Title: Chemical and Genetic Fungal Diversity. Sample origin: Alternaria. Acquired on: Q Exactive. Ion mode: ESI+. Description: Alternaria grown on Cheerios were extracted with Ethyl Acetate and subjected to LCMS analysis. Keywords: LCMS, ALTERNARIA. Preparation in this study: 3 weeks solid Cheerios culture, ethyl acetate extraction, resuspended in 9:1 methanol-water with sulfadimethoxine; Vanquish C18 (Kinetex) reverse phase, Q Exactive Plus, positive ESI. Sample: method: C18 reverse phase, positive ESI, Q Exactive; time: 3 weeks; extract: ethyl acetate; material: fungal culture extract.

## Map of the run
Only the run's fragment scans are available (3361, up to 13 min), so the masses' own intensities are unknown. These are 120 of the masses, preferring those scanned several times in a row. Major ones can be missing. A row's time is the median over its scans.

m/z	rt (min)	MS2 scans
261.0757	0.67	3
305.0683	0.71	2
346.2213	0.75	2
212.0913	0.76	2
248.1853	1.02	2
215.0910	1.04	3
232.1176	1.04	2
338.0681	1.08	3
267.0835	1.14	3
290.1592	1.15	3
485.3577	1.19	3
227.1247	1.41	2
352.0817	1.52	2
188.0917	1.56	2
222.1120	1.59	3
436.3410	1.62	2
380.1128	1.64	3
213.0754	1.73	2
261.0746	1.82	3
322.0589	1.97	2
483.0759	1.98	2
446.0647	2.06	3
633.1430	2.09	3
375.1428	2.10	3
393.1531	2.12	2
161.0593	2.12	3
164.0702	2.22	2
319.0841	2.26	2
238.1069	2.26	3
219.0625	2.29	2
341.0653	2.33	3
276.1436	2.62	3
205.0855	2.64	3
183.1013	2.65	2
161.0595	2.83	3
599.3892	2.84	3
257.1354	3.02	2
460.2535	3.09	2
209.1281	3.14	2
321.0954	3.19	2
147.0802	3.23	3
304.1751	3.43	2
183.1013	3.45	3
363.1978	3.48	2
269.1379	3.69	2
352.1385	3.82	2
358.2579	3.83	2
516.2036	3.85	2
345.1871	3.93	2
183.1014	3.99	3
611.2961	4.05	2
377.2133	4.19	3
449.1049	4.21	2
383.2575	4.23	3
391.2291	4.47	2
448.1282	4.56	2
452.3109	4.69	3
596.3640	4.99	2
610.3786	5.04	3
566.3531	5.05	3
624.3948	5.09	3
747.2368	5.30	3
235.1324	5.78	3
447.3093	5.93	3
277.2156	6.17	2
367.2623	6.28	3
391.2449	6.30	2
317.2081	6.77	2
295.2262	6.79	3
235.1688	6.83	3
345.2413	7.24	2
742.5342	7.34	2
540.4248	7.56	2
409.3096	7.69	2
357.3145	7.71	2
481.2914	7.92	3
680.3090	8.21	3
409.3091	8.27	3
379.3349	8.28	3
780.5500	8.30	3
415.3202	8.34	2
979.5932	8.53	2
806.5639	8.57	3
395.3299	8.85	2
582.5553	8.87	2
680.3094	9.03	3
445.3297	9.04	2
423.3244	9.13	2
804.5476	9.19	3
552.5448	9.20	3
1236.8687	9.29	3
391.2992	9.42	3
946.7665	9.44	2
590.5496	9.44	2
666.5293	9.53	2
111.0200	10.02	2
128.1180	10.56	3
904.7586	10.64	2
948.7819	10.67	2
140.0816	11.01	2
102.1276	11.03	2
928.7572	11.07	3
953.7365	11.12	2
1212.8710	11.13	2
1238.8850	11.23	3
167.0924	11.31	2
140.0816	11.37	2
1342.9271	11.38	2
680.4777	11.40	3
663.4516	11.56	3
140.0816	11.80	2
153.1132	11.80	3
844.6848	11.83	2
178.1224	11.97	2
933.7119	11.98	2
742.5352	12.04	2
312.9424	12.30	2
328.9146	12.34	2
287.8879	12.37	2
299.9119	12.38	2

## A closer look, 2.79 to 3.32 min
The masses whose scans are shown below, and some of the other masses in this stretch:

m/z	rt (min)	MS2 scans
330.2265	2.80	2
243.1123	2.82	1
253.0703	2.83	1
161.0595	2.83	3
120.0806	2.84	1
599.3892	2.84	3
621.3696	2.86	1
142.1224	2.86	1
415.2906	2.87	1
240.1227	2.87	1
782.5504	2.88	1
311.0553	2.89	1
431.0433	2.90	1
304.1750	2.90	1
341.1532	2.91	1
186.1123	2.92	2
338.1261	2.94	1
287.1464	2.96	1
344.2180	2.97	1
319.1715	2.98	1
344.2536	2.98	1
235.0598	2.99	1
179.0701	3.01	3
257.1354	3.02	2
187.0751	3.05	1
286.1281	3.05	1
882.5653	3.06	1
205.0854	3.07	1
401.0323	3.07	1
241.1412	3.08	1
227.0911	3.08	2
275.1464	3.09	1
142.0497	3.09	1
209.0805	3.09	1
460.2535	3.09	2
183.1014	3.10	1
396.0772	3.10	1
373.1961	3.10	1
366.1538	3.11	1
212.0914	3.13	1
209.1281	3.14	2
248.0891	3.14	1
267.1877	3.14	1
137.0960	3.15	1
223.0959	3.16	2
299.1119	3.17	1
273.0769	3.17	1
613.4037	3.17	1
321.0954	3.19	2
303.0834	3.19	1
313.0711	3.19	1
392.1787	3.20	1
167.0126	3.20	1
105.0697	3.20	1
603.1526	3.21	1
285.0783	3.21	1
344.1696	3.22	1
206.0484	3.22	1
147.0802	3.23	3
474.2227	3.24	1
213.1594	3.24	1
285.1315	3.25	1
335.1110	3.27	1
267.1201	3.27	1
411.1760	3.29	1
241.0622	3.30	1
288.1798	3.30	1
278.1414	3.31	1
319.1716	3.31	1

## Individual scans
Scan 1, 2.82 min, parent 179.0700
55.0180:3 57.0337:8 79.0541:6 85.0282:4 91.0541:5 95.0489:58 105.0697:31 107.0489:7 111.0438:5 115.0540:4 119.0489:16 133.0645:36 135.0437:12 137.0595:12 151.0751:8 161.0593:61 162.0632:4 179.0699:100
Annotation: Ion C10H11O3+, likely [M+H]+ of C10H10O3; structure open.
Peaks: 55.0180 = C3H3O+; 57.0337 = C3H5O+; 79.0541 = C6H7+; 85.0282 = C4H5O2+ (C6H6O lost); 91.0541 = C7H7+ (C3H4O3 lost); 95.0489 = C6H7O+ (C4H4O2 lost); 105.0697 = C8H9+ (C2H2O3 lost); 107.0489 = C7H7O+ (C3H4O2 lost); 111.0438 = C6H7O2+ (C4H4O lost); 115.0540 = C9H7+ (CH2O2 + H2O lost); 119.0489 = C8H7O+ (C2H4O2 lost); 133.0645 = C9H9O+ (CH2O2 lost); 135.0437 = C8H7O2+ (C2H4O lost); 137.0595 = C8H9O2+ (C2H2O lost); 151.0751 = C9H11O2+ (CO lost); 161.0593 = C10H9O2+ (H2O lost); 179.0699 = C10H11O3+ (precursor)

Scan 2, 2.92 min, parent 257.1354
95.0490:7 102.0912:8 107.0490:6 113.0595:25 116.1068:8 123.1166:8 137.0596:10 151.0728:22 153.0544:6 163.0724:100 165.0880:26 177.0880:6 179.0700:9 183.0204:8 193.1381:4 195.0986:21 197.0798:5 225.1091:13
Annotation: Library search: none. Candidate ion formulas, none certain: C11H22NaO5+, score 0.10. Neutral losses: CH4O to 225.1091. Low-mass fragments fit 116.1068 C6H14NO+, 102.0912 C5H12NO+.

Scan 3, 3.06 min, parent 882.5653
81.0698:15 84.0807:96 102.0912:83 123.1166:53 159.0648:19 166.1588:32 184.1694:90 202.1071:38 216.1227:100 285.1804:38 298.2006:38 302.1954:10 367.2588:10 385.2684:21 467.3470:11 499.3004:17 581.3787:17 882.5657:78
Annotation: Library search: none. No confident formula. Low-mass fragments fit 166.1588 C11H20N+, 159.0648 C7H11O4+, 123.1166 C9H15+, 102.0912 C5H12NO+, 84.0807 C5H10N+, 81.0698 C6H9+.

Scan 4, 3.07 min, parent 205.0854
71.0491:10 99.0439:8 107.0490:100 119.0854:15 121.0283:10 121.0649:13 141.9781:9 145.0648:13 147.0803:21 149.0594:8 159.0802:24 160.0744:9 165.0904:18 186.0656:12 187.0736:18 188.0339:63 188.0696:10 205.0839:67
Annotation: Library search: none. No confident formula. Neutral losses: CH2O2 to 159.0802, C2H4O2 to 145.0648, C3H2O3 to 119.0854. Low-mass fragments fit 121.0649 C8H9O+, 119.0854 C9H11+, 107.0490 C7H7O+, 99.0439 C5H7O2+, 71.0491 C4H7O+.

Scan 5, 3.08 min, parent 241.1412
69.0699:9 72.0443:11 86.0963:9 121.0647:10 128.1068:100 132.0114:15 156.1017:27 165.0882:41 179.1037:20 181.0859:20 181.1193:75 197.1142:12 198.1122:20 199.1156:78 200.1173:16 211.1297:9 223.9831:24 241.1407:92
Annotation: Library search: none. No confident formula. Neutral losses: C2H4O2 to 181.1193. Low-mass fragments fit 86.0963 C5H12N+, 69.0699 C5H9+.

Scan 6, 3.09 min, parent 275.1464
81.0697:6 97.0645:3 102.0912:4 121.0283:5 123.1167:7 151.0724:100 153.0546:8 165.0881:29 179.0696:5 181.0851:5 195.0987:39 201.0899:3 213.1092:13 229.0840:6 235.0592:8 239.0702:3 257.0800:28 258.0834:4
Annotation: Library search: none. No confident formula. Low-mass fragments fit 123.1167 C9H15+, 81.0697 C6H9+.

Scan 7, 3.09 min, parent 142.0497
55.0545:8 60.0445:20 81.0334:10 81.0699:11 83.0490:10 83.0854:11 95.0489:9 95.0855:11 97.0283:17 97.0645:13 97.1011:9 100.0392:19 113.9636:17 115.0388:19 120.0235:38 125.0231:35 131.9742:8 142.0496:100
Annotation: Best ion formula, uncertain: C6H8NO3+. A better scan would help confirm this.

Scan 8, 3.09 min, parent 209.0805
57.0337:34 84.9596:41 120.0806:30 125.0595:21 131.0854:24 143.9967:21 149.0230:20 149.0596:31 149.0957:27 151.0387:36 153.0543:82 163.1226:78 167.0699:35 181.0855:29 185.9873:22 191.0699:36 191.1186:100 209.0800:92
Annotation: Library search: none. No confident formula. Neutral losses: H2O to 191.0699, CO to 181.0855, C2H2O to 167.0699, C2H4O2 to 149.0596. Low-mass fragments fit 153.0543 C8H9O3+, 149.0957 C10H13O+, 131.0854 C10H11+, 125.0595 C7H9O2+, 57.0337 C3H5O+.

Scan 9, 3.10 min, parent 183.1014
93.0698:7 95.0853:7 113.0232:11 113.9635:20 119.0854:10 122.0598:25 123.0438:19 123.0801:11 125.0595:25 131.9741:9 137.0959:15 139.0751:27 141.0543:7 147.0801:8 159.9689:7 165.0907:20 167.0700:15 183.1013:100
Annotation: Ion C10H15O3+, likely [M+H]+ of C10H14O3; structure open.
Peaks: 93.0698 = C7H9+ (C3H6O3 lost); 95.0853 = C7H11+ (C3H4O3 lost); 113.0232 = C5H5O3+ (C5H10 lost); 119.0854 = C9H11+ (CH2O2 + H2O lost); 123.0438 = C7H7O2+ (C3H8O lost); 123.0801 = C8H11O+ (C2H4O2 lost); 125.0595 = C7H9O2+ (C3H6O lost); 137.0959 = C9H13O+ (CH2O2 lost); 139.0751 = C8H11O2+ (C2H4O lost); 141.0543 = C7H9O3+ (C3H6 lost); 147.0801 = C10H11O+ (2 H2O lost); 165.0907 = C10H13O2+ (H2O lost); 167.0700 = C9H11O3+ (CH4 lost); 183.1013 = C10H15O3+ (precursor)

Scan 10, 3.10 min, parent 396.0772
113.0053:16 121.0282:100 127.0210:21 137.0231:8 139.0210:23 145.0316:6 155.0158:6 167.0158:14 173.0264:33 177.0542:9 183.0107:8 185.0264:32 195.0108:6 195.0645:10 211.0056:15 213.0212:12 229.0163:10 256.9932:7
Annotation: Probably not a sample metabolite as such: calcium adduct ion, CaC16H22NO6S+.

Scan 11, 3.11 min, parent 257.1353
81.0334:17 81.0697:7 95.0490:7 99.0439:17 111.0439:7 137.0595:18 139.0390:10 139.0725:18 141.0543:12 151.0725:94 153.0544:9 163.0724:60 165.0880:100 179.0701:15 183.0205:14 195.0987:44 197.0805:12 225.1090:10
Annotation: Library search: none. Candidate ion formulas, none certain: C11H22NaO5+, score 0.22. Low-mass fragments fit 81.0697 C6H9+.

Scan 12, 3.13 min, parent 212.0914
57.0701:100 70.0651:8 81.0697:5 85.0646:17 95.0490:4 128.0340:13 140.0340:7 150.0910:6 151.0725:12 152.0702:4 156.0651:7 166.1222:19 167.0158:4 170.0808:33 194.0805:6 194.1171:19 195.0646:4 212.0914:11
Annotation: Ion C10H14NO4+, likely [M+H]+ of C10H13NO4; structure open.
Peaks: 57.0701 = C4H9+; 70.0651 = C4H8N+; 81.0697 = C6H9+; 85.0646 = C5H9O+; 95.0490 = C6H7O+; 128.0340 = C5H6NO3+ (C5H8O lost); 140.0340 = C6H6NO3+ (C4H8O lost); 150.0910 = C9H12NO+ (CH2O3 lost); 152.0702 = C8H10NO2+ (C2H4O2 lost); 156.0651 = C7H10NO3+ (C3H4O lost); 170.0808 = C8H12NO3+ (C2H2O lost); 194.0805 = C10H12NO3+ (H2O lost); 212.0914 = C10H14NO4+ (precursor)

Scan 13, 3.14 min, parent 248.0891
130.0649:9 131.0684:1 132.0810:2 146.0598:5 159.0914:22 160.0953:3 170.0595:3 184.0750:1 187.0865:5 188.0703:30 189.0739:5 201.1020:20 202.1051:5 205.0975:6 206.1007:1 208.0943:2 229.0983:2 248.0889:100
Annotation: Best ion formula, uncertain: C11H15NNaO4+. A better scan would help confirm this.

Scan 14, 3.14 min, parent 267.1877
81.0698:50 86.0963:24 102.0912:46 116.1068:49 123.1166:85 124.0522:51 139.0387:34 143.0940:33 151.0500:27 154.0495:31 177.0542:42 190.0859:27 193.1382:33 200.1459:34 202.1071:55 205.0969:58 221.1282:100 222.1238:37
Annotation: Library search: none. No confident formula. Low-mass fragments fit 123.1166 C9H15+, 86.0963 C5H12N+, 81.0698 C6H9+.

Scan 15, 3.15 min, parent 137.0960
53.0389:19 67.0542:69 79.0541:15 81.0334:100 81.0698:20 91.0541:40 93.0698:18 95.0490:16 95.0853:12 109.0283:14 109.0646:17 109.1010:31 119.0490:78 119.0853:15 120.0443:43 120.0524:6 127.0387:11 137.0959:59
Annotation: The ion is C9H13O+.
Peaks: 53.0389 = C4H5+ (C5H8O lost); 67.0542 = C5H7+ (C4H6O lost); 79.0541 = C6H7+ (C3H6O lost); 81.0334 = C5H5O+ (C4H8 lost); 81.0698 = C6H9+ (C3H4O lost); 91.0541 = C7H7+ (C2H6O lost); 93.0698 = C7H9+ (C2H4O lost); 95.0490 = C6H7O+ (C3H6 lost); 95.0853 = C7H11+ (C2H2O lost); 109.0646 = C7H9O+ (C2H4 lost); 109.1010 = C8H13+ (CO lost); 119.0853 = C9H11+ (H2O lost); 137.0959 = C9H13O+ (precursor)

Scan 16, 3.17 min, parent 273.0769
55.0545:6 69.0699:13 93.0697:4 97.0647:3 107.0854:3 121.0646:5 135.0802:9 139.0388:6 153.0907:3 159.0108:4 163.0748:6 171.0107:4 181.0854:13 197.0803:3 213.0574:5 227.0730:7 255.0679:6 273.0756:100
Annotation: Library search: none. No confident formula. Low-mass fragments fit 139.0388 C7H7O3+, 135.0802 C9H11O+, 121.0646 C8H9O+, 107.0854 C8H11+, 93.0697 C7H9+, 69.0699 C5H9+, 55.0545 C4H7+.

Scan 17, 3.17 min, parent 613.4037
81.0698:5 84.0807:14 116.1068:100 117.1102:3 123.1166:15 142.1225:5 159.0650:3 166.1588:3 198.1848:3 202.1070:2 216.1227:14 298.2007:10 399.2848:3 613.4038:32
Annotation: Best ion formula, uncertain: C32H57N2O9+.
Peaks: 81.0698 = C6H9+; 84.0807 = C5H10N+; 116.1068 = C6H14NO+; 123.1166 = C9H15+; 142.1225 = C8H16NO+; 216.1227 = C10H18NO4+; 298.2007 = C16H28NO4+; 613.4038 = C32H57N2O9+ (precursor)

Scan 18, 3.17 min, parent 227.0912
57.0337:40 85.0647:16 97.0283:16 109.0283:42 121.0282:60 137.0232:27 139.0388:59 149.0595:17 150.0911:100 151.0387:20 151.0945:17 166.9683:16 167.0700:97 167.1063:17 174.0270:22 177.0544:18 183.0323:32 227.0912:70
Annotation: Ion C11H15O5+, likely [M+H]+ of C11H14O5; structure open.
Ranked candidates for C11H14O5 [M+H]+: Sarracenin, COC(=O)C1=COC2OC3CC1C2C(C)O3: 0.19; COC(=O)C1=COC2OC3OC(C)CC2C13: 0.06; (2'-oxodelitpyrone A, CCC(=O)C(O)c1c(OC)cc(=O)oc1C: 0.03; other: 0.72
Peaks: 57.0337 = C3H5O+; 85.0647 = C5H9O+; 97.0283 = C5H5O2+; 109.0283 = C6H5O2+; 121.0282 = C7H5O2+; 137.0232 = C7H5O3+ (C4H10O2 lost); 139.0388 = C7H7O3+ (C4H8O2 lost); 149.0595 = C9H9O2+ (C2H6O3 lost); 151.0387 = C8H7O3+ (C3H8O2 lost); 167.0700 = C9H11O3+ (C2H4O2 lost); 177.0544 = C10H9O3+; 227.0912 = C11H15O5+ (precursor)

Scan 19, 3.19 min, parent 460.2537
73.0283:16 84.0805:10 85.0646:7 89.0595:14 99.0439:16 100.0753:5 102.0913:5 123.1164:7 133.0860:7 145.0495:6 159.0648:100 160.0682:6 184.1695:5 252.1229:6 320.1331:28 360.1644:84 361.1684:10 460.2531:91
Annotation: Ion C22H38NO9+, likely [M+H]+ of C22H37NO9; structure open.
Ranked candidates for C22H37NO9 [M+H]+: COC(=O)CCC(=O)OCCOC(=O)CCC(=O)OCCN1C(C)(C)CC(O)CC1(C)C (in silico): 0.18; other: 0.82
Peaks: 73.0283 = C3H5O2+; 84.0805 = C5H10N+; 85.0646 = C5H9O+; 89.0595 = C4H9O2+; 99.0439 = C5H7O2+; 100.0753 = C5H10NO+; 102.0913 = C5H12NO+; 123.1164 = C9H15+; 133.0860 = C6H13O3+; 145.0495 = C6H9O4+; 159.0648 = C7H11O4+; 184.1695 = C11H22NO+; 252.1229 = C13H18NO4+; 320.1331 = C13H22NO8+; 360.1644 = C16H26NO8+; 460.2531 = C22H38NO9+ (precursor)

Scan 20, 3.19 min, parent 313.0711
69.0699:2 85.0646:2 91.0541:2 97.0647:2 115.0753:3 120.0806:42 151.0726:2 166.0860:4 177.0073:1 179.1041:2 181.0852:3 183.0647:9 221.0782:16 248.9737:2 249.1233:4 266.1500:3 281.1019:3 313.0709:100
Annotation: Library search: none. No confident formula. Low-mass fragments fit 120.0806 C8H10N+, 115.0753 C6H11O2+, 97.0647 C6H9O+.

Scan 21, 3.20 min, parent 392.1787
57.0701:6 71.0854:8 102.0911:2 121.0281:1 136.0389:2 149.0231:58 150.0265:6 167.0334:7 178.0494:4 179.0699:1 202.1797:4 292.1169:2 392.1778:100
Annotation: Ion C17H27N3NaO6+, likely [M+Na]+ of C17H27N3O6; structure open. Another ion of the same compound would help confirm this.
Peaks: 57.0701 = C4H9+; 71.0854 = C5H11+; 102.0911 = C5H12NO+; 149.0231 = C8H5O3+; 167.0334 = C8H7O4+; 178.0494 = C9H8NO3+; 202.1797 = C11H24NO2+; 392.1778 = C17H27N3NaO6+ (precursor)

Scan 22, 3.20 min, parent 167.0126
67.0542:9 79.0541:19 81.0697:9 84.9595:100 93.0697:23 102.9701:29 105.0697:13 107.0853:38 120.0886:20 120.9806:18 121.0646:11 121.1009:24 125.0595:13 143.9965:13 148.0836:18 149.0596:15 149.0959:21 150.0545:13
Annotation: Reads as inorganic or metal-containing ion. A better scan would help confirm this.

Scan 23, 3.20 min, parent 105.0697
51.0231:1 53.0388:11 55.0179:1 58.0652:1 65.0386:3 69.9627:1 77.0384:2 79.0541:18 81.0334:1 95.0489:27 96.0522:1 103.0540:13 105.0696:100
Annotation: The ion is C8H9+.

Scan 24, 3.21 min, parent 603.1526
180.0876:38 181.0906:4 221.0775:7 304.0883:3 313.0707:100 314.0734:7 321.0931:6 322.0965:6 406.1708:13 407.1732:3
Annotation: Ion C24H36NaO12S2+, likely [2M+Na]+ of C12H18O6S; structure open. Another ion of the same compound would help confirm this.
Peaks: 221.0775 = C10H14NaO4+

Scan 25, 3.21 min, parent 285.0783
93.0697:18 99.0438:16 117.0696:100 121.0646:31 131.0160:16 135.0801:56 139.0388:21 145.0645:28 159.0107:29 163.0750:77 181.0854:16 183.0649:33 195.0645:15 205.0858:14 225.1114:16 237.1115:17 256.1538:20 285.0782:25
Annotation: The ion is C13H17O5S+.
Peaks: 93.0697 = C7H9+; 99.0438 = C5H7O2+; 117.0696 = C9H9+; 121.0646 = C8H9O+; 131.0160 = C5H7O2S+; 135.0801 = C9H11O+; 139.0388 = C7H7O3+; 145.0645 = C10H9O+; 159.0107 = C6H7O3S+; 163.0750 = C10H11O2+; 181.0854 = C10H13O3+; 183.0649 = C9H11O4+; 195.0645 = C10H11O4+ (C3H6OS lost); 205.0858 = C12H13O3+ (CH4O2S lost); 225.1114 = C12H17O4+ (COS lost); 237.1115 = C13H17O4+ (OS lost); 285.0782 = C13H17O5S+ (precursor)

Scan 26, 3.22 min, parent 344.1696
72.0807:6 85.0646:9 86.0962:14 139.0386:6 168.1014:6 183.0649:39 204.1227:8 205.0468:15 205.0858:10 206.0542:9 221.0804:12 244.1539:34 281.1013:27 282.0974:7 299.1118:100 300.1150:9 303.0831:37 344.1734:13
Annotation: Best ion formula, uncertain: C16H26NO7+. Another ion of the same compound would help confirm this.
Peaks: 72.0807 = C4H10N+; 85.0646 = C5H9O+; 86.0962 = C5H12N+; 139.0386 = C7H7O3+; 168.1014 = C9H14NO2+; 183.0649 = C9H11O4+; 204.1227 = C9H18NO4+; 244.1539 = C12H22NO4+; 281.1013 = C14H17O6+; 282.0974 = C13H16NO6+; 299.1118 = C14H19O7+ (C2H7N lost); 344.1734 = C16H26NO7+ (precursor)

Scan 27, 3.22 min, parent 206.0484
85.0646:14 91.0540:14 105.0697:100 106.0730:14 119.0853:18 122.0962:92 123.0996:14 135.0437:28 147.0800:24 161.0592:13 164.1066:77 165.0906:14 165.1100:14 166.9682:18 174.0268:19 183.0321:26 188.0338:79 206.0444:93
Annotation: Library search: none. No confident formula. Low-mass fragments fit 91.0540 C7H7+, 85.0646 C5H9O+.

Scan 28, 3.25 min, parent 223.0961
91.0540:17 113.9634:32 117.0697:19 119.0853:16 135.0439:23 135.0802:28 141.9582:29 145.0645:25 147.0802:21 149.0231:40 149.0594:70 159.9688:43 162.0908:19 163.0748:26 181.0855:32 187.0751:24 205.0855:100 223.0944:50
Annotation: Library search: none. No confident formula. Neutral losses: H2O to 205.0855, 2 H2O to 187.0751, C2H2O to 181.0855, C2H4O2 to 163.0748. Low-mass fragments fit 135.0802 C9H11O+, 119.0853 C9H11+, 117.0697 C9H9+, 91.0540 C7H7+.

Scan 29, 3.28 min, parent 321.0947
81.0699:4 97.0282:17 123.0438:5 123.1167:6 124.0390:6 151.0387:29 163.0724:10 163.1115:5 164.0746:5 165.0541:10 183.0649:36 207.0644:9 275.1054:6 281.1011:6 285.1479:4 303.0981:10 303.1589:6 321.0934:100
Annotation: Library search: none. No confident formula. Low-mass fragments fit 163.1115 C11H15O+, 124.0390 C6H6NO2+, 123.1167 C9H15+, 123.0438 C7H7O2+, 97.0282 C5H5O2+, 81.0699 C6H9+.

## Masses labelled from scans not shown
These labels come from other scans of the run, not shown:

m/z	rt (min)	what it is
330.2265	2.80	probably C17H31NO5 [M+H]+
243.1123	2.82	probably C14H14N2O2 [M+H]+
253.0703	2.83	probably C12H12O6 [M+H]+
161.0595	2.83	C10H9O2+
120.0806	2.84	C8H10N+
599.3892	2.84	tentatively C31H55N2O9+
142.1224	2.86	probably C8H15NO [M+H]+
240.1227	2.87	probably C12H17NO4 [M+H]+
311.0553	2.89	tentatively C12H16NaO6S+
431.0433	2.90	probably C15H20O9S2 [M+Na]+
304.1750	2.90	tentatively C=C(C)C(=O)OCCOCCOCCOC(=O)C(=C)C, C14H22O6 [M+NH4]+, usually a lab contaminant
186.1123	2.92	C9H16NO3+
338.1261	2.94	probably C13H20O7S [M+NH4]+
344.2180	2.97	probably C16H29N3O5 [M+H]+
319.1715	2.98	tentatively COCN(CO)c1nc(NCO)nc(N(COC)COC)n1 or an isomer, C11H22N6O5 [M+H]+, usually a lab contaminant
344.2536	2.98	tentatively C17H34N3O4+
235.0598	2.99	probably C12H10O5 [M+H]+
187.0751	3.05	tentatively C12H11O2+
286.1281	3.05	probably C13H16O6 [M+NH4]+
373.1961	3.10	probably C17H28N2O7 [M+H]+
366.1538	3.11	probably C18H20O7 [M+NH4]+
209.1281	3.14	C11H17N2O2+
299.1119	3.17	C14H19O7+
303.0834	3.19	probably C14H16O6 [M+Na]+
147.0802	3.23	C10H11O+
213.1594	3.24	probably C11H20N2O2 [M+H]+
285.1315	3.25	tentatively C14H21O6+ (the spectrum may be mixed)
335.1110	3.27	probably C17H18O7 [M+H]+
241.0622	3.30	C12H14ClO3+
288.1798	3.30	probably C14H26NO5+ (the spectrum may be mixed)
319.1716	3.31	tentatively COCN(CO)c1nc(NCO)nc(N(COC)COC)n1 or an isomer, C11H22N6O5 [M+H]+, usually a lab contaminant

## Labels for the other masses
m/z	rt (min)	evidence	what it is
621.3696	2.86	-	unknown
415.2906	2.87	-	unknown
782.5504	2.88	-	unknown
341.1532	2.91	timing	probably [M+Na]+ of the molecule that gives 319.1715 (tentatively COCN(CO)c1nc(NCO)nc(N(COC)COC)n1 or an isomer), usually a lab contaminant
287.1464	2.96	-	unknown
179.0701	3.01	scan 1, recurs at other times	probably C10H10O3 [M+H]+ (perhaps background, or a peak's tail)
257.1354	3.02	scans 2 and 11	unknown
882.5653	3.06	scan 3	unknown
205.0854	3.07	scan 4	unknown
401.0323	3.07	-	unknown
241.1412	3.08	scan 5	unknown
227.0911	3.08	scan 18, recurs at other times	probably C11H14O5 [M+H]+ (perhaps background, or a peak's tail)
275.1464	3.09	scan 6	unknown
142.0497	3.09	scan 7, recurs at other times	tentatively C6H8NO3+ (perhaps background, or a peak's tail)
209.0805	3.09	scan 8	unknown
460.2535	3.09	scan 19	probably C22H37NO9 [M+H]+
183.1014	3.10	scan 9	probably C10H14O3 [M+H]+
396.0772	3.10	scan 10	probably a calcium adduct ion
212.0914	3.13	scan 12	probably C10H13NO4 [M+H]+
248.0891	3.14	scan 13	tentatively C11H15NNaO4+
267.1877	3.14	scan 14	unknown
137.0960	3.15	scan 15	C9H13O+
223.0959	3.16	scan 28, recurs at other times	unknown (perhaps background, or a peak's tail)
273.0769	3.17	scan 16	unknown
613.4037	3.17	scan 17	tentatively C32H57N2O9+
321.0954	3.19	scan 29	unknown
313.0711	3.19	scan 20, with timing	probably [M+Na]+ of the molecule that gives 603.1526 (C12H18O6S)
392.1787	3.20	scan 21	probably C17H27N3O6 [M+Na]+
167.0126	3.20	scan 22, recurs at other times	probably an inorganic or metal-containing ion (perhaps background, or a peak's tail)
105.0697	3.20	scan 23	probably C8H9+
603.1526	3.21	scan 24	probably C12H18O6S [2M+Na]+
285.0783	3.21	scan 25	C13H17O5S+
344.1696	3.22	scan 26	tentatively C16H26NO7+
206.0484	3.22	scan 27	unknown
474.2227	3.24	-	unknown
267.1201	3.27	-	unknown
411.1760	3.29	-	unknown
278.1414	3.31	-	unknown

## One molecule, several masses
- At 2.98 min, 2 masses probably come from one molecule, tentatively COCN(CO)c1nc(NCO)nc(N(COC)COC)n1 or an isomer (C11H22N6O5), usually a lab contaminant: 319.1715 [M+H]+ and 341.1532 [M+Na]+.
- At 3.21 min, 2 masses probably come from one molecule, C12H18O6S: 603.1526 [2M+Na]+ and 313.0711 [M+Na]+.